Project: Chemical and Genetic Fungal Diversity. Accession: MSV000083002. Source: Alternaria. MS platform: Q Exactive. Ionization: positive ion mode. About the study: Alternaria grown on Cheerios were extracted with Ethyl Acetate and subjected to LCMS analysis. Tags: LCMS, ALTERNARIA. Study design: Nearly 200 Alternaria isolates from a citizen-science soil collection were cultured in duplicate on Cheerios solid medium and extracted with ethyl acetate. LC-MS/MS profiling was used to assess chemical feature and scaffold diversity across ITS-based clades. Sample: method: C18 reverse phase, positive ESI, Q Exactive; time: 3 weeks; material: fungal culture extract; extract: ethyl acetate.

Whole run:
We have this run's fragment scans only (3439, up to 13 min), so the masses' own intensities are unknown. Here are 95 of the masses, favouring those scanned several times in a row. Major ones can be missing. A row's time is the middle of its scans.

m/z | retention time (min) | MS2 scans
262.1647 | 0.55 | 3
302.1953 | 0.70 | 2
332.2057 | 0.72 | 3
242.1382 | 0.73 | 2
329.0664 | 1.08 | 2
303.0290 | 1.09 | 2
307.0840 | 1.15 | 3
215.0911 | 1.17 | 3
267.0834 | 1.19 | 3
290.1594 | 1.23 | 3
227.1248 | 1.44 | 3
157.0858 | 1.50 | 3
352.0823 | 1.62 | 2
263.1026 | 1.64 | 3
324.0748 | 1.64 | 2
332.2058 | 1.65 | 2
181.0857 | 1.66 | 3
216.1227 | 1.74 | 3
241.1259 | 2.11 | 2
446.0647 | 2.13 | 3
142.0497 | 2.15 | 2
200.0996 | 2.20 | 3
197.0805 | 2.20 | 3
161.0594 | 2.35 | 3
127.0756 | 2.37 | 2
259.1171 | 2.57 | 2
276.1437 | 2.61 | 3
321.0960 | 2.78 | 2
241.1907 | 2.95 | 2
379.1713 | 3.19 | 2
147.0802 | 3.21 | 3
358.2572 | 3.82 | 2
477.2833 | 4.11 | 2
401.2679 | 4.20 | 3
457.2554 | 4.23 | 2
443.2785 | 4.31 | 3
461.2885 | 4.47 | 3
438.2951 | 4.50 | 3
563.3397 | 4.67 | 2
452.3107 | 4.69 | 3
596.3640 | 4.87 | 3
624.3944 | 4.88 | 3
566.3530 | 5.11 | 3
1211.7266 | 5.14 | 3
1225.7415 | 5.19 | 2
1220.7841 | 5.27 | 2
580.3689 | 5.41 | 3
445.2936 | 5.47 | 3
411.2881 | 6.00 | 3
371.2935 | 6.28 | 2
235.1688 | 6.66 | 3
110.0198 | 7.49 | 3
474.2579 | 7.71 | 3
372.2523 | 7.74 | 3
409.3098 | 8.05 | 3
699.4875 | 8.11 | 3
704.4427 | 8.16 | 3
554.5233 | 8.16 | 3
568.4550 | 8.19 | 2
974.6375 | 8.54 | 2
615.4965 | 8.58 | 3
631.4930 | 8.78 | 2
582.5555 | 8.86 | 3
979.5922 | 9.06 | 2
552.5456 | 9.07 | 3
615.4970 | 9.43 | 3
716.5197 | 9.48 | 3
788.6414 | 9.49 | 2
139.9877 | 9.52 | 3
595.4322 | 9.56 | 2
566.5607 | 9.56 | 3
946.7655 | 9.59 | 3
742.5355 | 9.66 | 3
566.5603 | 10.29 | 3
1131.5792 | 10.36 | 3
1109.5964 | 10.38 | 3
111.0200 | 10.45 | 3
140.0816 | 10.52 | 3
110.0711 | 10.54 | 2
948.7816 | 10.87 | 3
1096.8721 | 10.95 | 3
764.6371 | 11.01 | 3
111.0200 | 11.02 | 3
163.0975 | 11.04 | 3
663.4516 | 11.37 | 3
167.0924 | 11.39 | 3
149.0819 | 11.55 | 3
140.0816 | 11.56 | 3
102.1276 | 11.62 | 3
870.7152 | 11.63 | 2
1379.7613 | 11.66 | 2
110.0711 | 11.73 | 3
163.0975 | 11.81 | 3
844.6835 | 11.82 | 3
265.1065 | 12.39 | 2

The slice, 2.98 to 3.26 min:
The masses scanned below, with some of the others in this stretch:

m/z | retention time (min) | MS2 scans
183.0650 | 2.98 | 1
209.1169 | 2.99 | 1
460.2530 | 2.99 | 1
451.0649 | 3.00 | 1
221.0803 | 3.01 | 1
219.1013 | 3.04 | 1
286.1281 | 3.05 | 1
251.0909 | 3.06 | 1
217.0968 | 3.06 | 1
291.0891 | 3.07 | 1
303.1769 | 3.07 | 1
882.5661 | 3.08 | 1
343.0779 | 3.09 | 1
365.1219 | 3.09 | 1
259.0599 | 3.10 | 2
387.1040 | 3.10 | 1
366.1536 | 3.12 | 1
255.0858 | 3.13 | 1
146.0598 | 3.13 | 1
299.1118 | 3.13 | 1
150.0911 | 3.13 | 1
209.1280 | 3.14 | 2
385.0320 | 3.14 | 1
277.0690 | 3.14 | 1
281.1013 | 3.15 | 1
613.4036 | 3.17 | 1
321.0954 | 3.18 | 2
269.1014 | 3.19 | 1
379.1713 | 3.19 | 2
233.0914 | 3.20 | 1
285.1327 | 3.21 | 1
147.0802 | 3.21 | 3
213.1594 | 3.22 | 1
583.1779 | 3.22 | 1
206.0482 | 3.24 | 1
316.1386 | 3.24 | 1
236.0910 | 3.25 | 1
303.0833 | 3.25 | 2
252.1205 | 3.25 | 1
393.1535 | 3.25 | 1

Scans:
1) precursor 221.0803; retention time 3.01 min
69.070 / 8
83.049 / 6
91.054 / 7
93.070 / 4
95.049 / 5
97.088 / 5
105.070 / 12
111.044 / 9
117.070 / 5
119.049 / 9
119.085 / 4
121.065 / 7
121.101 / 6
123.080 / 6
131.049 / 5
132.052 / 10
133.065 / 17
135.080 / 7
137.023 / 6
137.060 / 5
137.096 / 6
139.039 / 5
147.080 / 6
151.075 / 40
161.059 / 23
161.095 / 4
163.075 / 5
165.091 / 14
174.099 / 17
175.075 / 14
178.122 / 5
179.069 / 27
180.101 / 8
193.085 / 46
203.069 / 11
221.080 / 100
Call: The ion is C12H13O4+.
Assigned peaks: 221.080 = C12H13O4+ (precursor) | 203.069 = C12H11O3+ | 193.085 = C11H13O3+ | 179.069 = C10H11O3+ | 175.075 = C11H11O2+ | 165.091 = C10H13O2+ | 163.075 = C10H11O2+ | 161.059 = C10H9O2+ | 151.075 = C9H11O2+ | 147.080 = C10H11O+ | 139.039 = C7H7O3+ | 137.096 = C9H13O+ | 137.060 = C8H9O2+ | 137.023 = C7H5O3+ | 135.080 = C9H11O+ | 133.065 = C9H9O+ | 131.049 = C9H7O+ | 123.080 = C8H11O+ | 121.101 = C9H13+ | 121.065 = C8H9O+ | 119.085 = C9H11+ | 119.049 = C8H7O+ | 117.070 = C9H9+ | 111.044 = C6H7O2+ | 105.070 = C8H9+ | 95.049 = C6H7O+ | 93.070 = C7H9+ | 91.054 = C7H7+ | 83.049 = C5H7O+ | 69.070 = C5H9+

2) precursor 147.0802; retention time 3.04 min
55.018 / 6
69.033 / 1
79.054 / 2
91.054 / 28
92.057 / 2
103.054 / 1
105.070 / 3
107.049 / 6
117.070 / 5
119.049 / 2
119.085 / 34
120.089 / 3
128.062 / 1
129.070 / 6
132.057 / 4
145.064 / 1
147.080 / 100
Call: The ion is C10H11O+.
Assigned peaks: 147.080 = C10H11O+ (precursor) | 132.057 = C9H8O+• | 129.070 = C10H9+ | 119.085 = C9H11+ | 119.049 = C8H7O+ | 117.070 = C9H9+ | 107.049 = C7H7O+ | 105.070 = C8H9+ | 91.054 = C7H7+ | 79.054 = C6H7+ | 55.018 = C3H3O+

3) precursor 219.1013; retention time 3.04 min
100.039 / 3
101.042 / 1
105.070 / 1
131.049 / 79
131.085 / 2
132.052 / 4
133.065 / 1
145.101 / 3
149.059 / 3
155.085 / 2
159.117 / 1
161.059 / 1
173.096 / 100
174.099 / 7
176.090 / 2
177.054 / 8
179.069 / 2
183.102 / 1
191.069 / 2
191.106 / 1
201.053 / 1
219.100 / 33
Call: The ion is C13H15O3+.
Assigned peaks: 219.100 = C13H15O3+ (precursor) | 177.054 = C10H9O3+ | 173.096 = C12H13O+ | 131.049 = C9H7O+

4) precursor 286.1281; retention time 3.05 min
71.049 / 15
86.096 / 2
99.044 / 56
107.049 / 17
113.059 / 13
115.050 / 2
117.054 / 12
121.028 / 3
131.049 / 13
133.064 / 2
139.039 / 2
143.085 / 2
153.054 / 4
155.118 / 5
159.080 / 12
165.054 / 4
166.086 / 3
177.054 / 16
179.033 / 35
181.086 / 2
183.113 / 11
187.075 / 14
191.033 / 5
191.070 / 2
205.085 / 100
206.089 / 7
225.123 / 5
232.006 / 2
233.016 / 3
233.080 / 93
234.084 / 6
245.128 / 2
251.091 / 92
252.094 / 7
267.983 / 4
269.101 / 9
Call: The ion is C13H20NO6+.
Assigned peaks: 269.101 = C13H17O6+ | 251.091 = C13H15O5+ | 233.080 = C13H13O4+ | 205.085 = C12H13O3+ | 191.033 = C10H7O4+ | 187.075 = C12H11O2+ | 177.054 = C10H9O3+ | 165.054 = C9H9O3+ | 159.080 = C11H11O+ | 131.049 = C9H7O+ | 117.054 = C5H9O3+ | 113.059 = C6H9O2+ | 107.049 = C7H7O+ | 99.044 = C5H7O2+ | 71.049 = C4H7O+

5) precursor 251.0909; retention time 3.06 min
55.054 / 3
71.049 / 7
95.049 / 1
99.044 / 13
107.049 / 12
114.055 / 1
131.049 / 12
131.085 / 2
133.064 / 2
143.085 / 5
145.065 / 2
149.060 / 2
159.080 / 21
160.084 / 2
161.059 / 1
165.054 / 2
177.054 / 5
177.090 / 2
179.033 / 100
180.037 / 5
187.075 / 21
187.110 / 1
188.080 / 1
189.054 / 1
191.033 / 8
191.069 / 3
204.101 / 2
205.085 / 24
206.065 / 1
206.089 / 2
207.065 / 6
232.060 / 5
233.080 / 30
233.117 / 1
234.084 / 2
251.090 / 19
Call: The ion is C13H15O5+.
Assigned peaks: 251.090 = C13H15O5+ (precursor) | 233.080 = C13H13O4+ | 207.065 = C11H11O4+ | 205.085 = C12H13O3+ | 191.033 = C10H7O4+ | 187.075 = C12H11O2+ | 179.033 = C9H7O4+ | 177.054 = C10H9O3+ | 159.080 = C11H11O+ | 143.085 = C11H11+ | 131.049 = C9H7O+ | 107.049 = C7H7O+ | 99.044 = C5H7O2+ | 71.049 = C4H7O+

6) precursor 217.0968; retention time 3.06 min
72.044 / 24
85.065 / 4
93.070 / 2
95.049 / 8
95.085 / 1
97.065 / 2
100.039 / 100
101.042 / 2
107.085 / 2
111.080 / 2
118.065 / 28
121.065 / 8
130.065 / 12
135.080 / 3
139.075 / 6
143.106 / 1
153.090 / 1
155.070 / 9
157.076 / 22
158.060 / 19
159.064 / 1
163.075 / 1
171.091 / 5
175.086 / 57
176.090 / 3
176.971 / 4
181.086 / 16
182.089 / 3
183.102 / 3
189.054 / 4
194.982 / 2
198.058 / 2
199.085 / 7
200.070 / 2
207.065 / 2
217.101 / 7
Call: The ion is C12H13N2O2+. Class: Indoles and derivatives.
Assigned peaks: 199.085 = C12H11N2O+ | 175.086 = C10H11N2O+ | 171.091 = C11H11N2+ | 158.060 = C10H8NO+ | 157.076 = C10H9N2+ | 139.075 = C8H11O2+ | 130.065 = C9H8N+ | 121.065 = C8H9O+ | 118.065 = C8H8N+ | 100.039 = C4H6NO2+ | 95.049 = C6H7O+ | 72.044 = C3H6NO+

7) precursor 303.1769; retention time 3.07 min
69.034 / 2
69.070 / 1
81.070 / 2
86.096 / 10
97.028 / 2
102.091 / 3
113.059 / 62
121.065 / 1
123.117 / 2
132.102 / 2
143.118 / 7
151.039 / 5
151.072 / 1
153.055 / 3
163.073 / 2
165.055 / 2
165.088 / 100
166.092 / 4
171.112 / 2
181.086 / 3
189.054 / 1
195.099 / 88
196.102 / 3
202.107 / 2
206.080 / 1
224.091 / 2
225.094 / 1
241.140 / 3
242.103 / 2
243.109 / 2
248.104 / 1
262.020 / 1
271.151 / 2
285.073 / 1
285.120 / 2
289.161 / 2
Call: [M]+ of C11H23N6O4; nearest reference COCN(COC)c1nc(N)nc(N(COC)COC)[nH+]1, or a close isomer. Belongs to Organoheterocyclic compounds.
Assigned peaks: 289.161 = C10H21N6O4+ | 271.151 = C10H19N6O3+ | 241.140 = C9H17N6O2+ | 171.112 = C8H15N2O2+ | 165.088 = C6H9N6+ | 81.070 = C6H9+

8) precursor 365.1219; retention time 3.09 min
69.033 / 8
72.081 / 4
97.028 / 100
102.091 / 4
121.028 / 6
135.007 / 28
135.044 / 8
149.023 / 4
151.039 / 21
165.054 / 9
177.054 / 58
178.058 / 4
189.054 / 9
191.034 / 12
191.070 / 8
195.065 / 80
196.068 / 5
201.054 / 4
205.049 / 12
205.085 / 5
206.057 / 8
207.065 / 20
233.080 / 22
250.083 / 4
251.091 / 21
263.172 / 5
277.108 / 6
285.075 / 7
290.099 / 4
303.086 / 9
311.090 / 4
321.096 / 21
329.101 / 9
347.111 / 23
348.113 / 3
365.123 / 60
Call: Tentative composition C18H21O8+.
Assigned peaks: 365.123 = C18H21O8+ (precursor) | 347.111 = C18H19O7+ | 329.101 = C18H17O6+ | 321.096 = C16H17O7+ | 311.090 = C18H15O5+ | 303.086 = C16H15O6+ | 285.075 = C16H13O5+ | 277.108 = C15H17O5+ | 251.091 = C13H15O5+ | 233.080 = C13H13O4+ | 207.065 = C11H11O4+ | 205.085 = C12H13O3+ | 205.049 = C11H9O4+ | 201.054 = C12H9O3+ | 195.065 = C10H11O4+ | 191.070 = C11H11O3+ | 191.034 = C10H7O4+ | 189.054 = C11H9O3+ | 177.054 = C10H9O3+ | 165.054 = C9H9O3+ | 151.039 = C8H7O3+ | 135.044 = C8H7O2+ | 121.028 = C7H5O2+ | 97.028 = C5H5O2+ | 69.033 = C4H5O+

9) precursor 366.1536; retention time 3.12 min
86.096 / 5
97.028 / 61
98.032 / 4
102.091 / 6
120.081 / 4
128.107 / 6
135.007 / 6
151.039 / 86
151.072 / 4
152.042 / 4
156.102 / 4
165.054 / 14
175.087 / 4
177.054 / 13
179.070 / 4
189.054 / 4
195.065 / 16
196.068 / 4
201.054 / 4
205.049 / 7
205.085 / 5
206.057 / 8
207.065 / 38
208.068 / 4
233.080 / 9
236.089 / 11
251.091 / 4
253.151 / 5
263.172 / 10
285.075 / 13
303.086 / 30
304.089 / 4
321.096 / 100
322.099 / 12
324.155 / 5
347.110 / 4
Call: C18H24NO7+; most likely C18H20O7 as [M+NH4]+. No structure assigned.
Assigned peaks: 321.096 = C16H17O7+ | 303.086 = C16H15O6+ | 285.075 = C16H13O5+ | 251.091 = C13H15O5+ | 233.080 = C13H13O4+ | 207.065 = C11H11O4+ | 205.085 = C12H13O3+ | 205.049 = C11H9O4+ | 201.054 = C12H9O3+ | 195.065 = C10H11O4+ | 177.054 = C10H9O3+ | 165.054 = C9H9O3+ | 151.039 = C8H7O3+ | 97.028 = C5H5O2+

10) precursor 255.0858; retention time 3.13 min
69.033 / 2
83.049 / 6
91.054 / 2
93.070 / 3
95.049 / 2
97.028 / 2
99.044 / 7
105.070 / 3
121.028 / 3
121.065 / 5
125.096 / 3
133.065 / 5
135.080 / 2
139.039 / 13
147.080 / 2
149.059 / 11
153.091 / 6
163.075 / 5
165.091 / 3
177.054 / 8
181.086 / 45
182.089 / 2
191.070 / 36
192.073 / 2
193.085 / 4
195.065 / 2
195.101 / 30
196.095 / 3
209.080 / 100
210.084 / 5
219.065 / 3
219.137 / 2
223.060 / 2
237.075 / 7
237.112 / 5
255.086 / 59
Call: C12H15O6+; most likely C12H14O6 as [M+H]+. No structure assigned.
Assigned peaks: 255.086 = C12H15O6+ (precursor) | 237.075 = C12H13O5+ | 209.080 = C11H13O4+ | 191.070 = C11H11O3+ | 181.086 = C10H13O3+ | 177.054 = C10H9O3+ | 163.075 = C10H11O2+ | 153.091 = C9H13O2+ | 149.059 = C9H9O2+ | 139.039 = C7H7O3+ | 133.065 = C9H9O+ | 121.065 = C8H9O+ | 99.044 = C5H7O2+ | 83.049 = C5H7O+

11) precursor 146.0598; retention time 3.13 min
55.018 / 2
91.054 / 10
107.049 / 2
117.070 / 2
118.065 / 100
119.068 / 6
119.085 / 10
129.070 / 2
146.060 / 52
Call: The ion is C9H8NO+.
Assigned peaks: 146.060 = C9H8NO+ (precursor) | 118.065 = C8H8N+ | 91.054 = C7H7+

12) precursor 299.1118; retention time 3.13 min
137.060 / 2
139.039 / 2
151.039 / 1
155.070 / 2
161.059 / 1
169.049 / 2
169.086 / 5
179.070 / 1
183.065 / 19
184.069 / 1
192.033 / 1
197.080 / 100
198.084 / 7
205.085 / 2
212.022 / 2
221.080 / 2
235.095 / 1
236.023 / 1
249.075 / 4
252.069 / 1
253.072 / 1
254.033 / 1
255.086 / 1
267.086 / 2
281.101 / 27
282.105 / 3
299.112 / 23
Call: C14H19O7+; most likely C14H18O7 as [M+H]+. No structure assigned.
Candidates for C14H18O7 [M+H]+, with the chance of each: COc1cc(C(C)(O)C(O)C(C)=CC(=O)O)oc(=O)c1C (in silico): 0.10 | not listed: 0.90
Assigned peaks: 299.112 = C14H19O7+ (precursor) | 281.101 = C14H17O6+ | 197.080 = C10H13O4+ | 183.065 = C9H11O4+ | 169.086 = C9H13O3+

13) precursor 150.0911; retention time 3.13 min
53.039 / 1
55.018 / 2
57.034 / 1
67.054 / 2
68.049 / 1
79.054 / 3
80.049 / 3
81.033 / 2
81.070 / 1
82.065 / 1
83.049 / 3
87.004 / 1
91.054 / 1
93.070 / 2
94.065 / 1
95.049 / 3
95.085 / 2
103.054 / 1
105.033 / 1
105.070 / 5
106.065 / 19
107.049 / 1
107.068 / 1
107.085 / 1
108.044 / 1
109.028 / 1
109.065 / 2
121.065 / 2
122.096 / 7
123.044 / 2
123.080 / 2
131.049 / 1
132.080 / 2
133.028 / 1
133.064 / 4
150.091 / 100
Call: The ion is C9H12NO+.
Assigned peaks: 150.091 = C9H12NO+ (precursor) | 133.064 = C9H9O+ | 132.080 = C9H10N+ | 123.080 = C8H11O+ | 122.096 = C8H12N+ | 121.065 = C8H9O+ | 109.065 = C7H9O+ | 107.085 = C8H11+ | 106.065 = C7H8N+ | 105.070 = C8H9+ | 105.033 = C7H5O+ | 103.054 = C8H7+ | 95.085 = C7H11+ | 95.049 = C6H7O+ | 93.070 = C7H9+ | 91.054 = C7H7+ | 83.049 = C5H7O+ | 81.070 = C6H9+ | 81.033 = C5H5O+ | 80.049 = C5H6N+ | 79.054 = C6H7+ | 68.049 = C4H6N+ | 67.054 = C5H7+ | 55.018 = C3H3O+

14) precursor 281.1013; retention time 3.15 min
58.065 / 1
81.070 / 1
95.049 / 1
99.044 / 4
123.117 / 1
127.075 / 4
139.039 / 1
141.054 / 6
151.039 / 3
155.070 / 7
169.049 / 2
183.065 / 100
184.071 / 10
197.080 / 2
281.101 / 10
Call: Elutes with scan 12, and together they fit one molecule, C14H18O7, as [M+H]+ there and [M+H-H2O]+ here. That would make the ion C14H17O6+.
Assigned peaks: 281.101 = C14H17O6+ (precursor) | 183.065 = C9H11O4+ | 155.070 = C8H11O3+ | 141.054 = C7H9O3+ | 127.075 = C7H11O2+

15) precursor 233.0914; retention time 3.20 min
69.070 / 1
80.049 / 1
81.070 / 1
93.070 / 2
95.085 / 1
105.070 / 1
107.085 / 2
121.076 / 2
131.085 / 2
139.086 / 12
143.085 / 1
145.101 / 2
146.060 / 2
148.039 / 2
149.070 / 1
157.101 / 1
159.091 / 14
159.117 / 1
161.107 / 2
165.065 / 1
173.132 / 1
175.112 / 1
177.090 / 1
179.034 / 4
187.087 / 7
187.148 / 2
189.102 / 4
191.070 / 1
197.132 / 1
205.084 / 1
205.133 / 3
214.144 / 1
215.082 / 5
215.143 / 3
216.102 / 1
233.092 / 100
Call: C12H13N2O3+; most likely C12H12N2O3 as [M+H]+. No structure assigned.
Assigned peaks: 233.092 = C12H13N2O3+ (precursor) | 215.082 = C12H11N2O2+ | 191.070 = C11H11O3+ | 189.102 = C11H13N2O+ | 187.087 = C11H11N2O+ | 177.090 = C11H13O2+ | 165.065 = C8H9N2O2+ | 161.107 = C10H13N2+ | 159.091 = C10H11N2+ | 149.070 = C8H9N2O+ | 148.039 = C8H6NO2+ | 146.060 = C9H8NO+ | 145.101 = C11H13+ | 143.085 = C11H11+ | 131.085 = C10H11+ | 121.076 = C7H9N2+ | 107.085 = C8H11+ | 105.070 = C8H9+ | 93.070 = C7H9+ | 81.070 = C6H9+ | 80.049 = C5H6N+ | 69.070 = C5H9+

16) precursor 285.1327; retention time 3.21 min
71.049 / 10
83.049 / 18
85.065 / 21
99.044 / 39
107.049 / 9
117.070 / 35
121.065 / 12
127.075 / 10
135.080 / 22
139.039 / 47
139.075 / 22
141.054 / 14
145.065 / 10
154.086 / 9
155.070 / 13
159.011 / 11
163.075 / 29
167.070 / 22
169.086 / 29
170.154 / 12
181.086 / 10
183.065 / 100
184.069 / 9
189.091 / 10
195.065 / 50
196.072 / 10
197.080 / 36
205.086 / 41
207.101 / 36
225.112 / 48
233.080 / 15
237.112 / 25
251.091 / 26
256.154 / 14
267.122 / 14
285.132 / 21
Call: C14H21O6+; most likely C14H20O6 as [M+H]+. No structure assigned.
Assigned peaks: 285.132 = C14H21O6+ (precursor) | 267.122 = C14H19O5+ | 251.091 = C13H15O5+ | 237.112 = C13H17O4+ | 233.080 = C13H13O4+ | 225.112 = C12H17O4+ | 207.101 = C12H15O3+ | 205.086 = C12H13O3+ | 197.080 = C10H13O4+ | 195.065 = C10H11O4+ | 189.091 = C12H13O2+ | 183.065 = C9H11O4+ | 181.086 = C10H13O3+ | 169.086 = C9H13O3+ | 167.070 = C9H11O3+ | 163.075 = C10H11O2+ | 155.070 = C8H11O3+ | 145.065 = C10H9O+ | 141.054 = C7H9O3+ | 139.075 = C8H11O2+ | 139.039 = C7H7O3+ | 135.080 = C9H11O+ | 127.075 = C7H11O2+ | 121.065 = C8H9O+ | 117.070 = C9H9+ | 107.049 = C7H7O+ | 99.044 = C5H7O2+ | 85.065 = C5H9O+ | 83.049 = C5H7O+ | 71.049 = C4H7O+

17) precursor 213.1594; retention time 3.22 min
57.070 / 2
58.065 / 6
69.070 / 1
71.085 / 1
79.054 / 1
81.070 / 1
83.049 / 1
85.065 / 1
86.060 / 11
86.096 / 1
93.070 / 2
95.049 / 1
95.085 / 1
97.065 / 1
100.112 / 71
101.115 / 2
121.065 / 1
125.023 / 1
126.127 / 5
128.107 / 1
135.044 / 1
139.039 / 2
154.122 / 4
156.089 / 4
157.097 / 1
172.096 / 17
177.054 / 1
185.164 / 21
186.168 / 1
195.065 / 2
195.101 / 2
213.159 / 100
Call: C11H21N2O2+; most likely C11H20N2O2 as [M+H]+. No structure assigned. Class: Carboxylic acids and derivatives.
Assigned peaks: 213.159 = C11H21N2O2+ (precursor) | 185.164 = C10H21N2O+ | 154.122 = C9H16NO+ | 126.127 = C8H16N+ | 100.112 = C6H14N+ | 86.060 = C4H8NO+ | 58.065 = C3H8N+

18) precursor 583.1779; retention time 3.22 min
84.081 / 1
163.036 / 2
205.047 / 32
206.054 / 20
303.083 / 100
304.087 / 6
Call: The ion is C28H32NaO12+.
Assigned peaks: 303.083 = C14H16NaO6+ | 206.054 = C9H11NaO4+• | 205.047 = C9H10NaO4+

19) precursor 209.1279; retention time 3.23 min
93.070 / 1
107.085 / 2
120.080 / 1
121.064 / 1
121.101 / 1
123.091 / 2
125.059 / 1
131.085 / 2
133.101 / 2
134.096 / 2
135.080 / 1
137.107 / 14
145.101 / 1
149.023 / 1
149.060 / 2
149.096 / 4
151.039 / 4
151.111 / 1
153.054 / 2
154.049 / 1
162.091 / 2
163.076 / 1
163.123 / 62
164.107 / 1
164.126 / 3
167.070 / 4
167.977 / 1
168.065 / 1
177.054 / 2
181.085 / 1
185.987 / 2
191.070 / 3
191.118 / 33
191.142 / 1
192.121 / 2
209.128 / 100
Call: The ion is C11H17N2O2+.
Assigned peaks: 209.128 = C11H17N2O2+ (precursor) | 191.118 = C11H15N2O+ | 163.123 = C10H15N2+ | 149.096 = C10H13O+ | 137.107 = C8H13N2+

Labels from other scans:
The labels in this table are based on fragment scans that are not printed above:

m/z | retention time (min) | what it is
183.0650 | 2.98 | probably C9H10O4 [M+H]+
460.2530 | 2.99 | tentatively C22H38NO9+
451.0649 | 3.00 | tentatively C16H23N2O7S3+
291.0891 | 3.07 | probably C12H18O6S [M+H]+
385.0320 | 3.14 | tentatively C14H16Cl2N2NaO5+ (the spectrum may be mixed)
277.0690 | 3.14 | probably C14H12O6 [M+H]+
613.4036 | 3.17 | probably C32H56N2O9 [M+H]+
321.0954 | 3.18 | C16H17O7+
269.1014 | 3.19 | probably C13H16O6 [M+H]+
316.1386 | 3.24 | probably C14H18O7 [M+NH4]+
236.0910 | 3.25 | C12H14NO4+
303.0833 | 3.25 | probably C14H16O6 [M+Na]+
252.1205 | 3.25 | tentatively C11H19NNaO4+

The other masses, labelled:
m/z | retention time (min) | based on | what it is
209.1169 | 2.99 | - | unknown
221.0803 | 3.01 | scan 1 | C12H13O4+
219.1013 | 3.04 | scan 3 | C13H15O3+
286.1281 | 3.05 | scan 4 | C13H20NO6+
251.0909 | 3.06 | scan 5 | C13H15O5+
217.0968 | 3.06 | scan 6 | C12H13N2O2+
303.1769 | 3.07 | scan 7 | tentatively COCN(COC)c1nc(N)nc(N(COC)COC)[nH+]1 or an isomer, C11H23N6O4 [M]+, usually a lab contaminant
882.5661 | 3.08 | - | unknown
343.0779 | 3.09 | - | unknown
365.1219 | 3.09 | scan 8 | tentatively C18H21O8+
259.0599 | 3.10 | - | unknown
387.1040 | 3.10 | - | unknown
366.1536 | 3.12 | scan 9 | probably C18H20O7 [M+NH4]+
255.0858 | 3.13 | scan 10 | probably C12H14O6 [M+H]+
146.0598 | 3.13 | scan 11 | C9H8NO+
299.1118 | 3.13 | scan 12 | probably C14H18O7 [M+H]+
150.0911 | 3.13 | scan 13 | C9H12NO+
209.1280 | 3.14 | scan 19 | C11H17N2O2+
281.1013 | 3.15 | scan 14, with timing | probably [M+H-H2O]+ of the molecule that gives 299.1118 (C14H18O7)
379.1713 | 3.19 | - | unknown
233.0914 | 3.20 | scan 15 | probably C12H12N2O3 [M+H]+
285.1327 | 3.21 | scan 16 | probably C14H20O6 [M+H]+
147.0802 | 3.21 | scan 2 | C10H11O+
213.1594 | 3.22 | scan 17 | probably C11H20N2O2 [M+H]+
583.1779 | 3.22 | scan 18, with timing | probably [2M+Na]+ of the molecule that gives 303.0833 (C14H16O6)
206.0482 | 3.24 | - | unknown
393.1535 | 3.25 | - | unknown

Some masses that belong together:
- At 3.13 min, 2 masses probably come from one molecule, C14H18O7: 299.1118 [M+H]+ and 281.1013 [M+H-H2O]+.
- At 3.25 min, 2 masses probably come from one molecule, C14H16O6: 303.0833 [M+Na]+ and 583.1779 [2M+Na]+.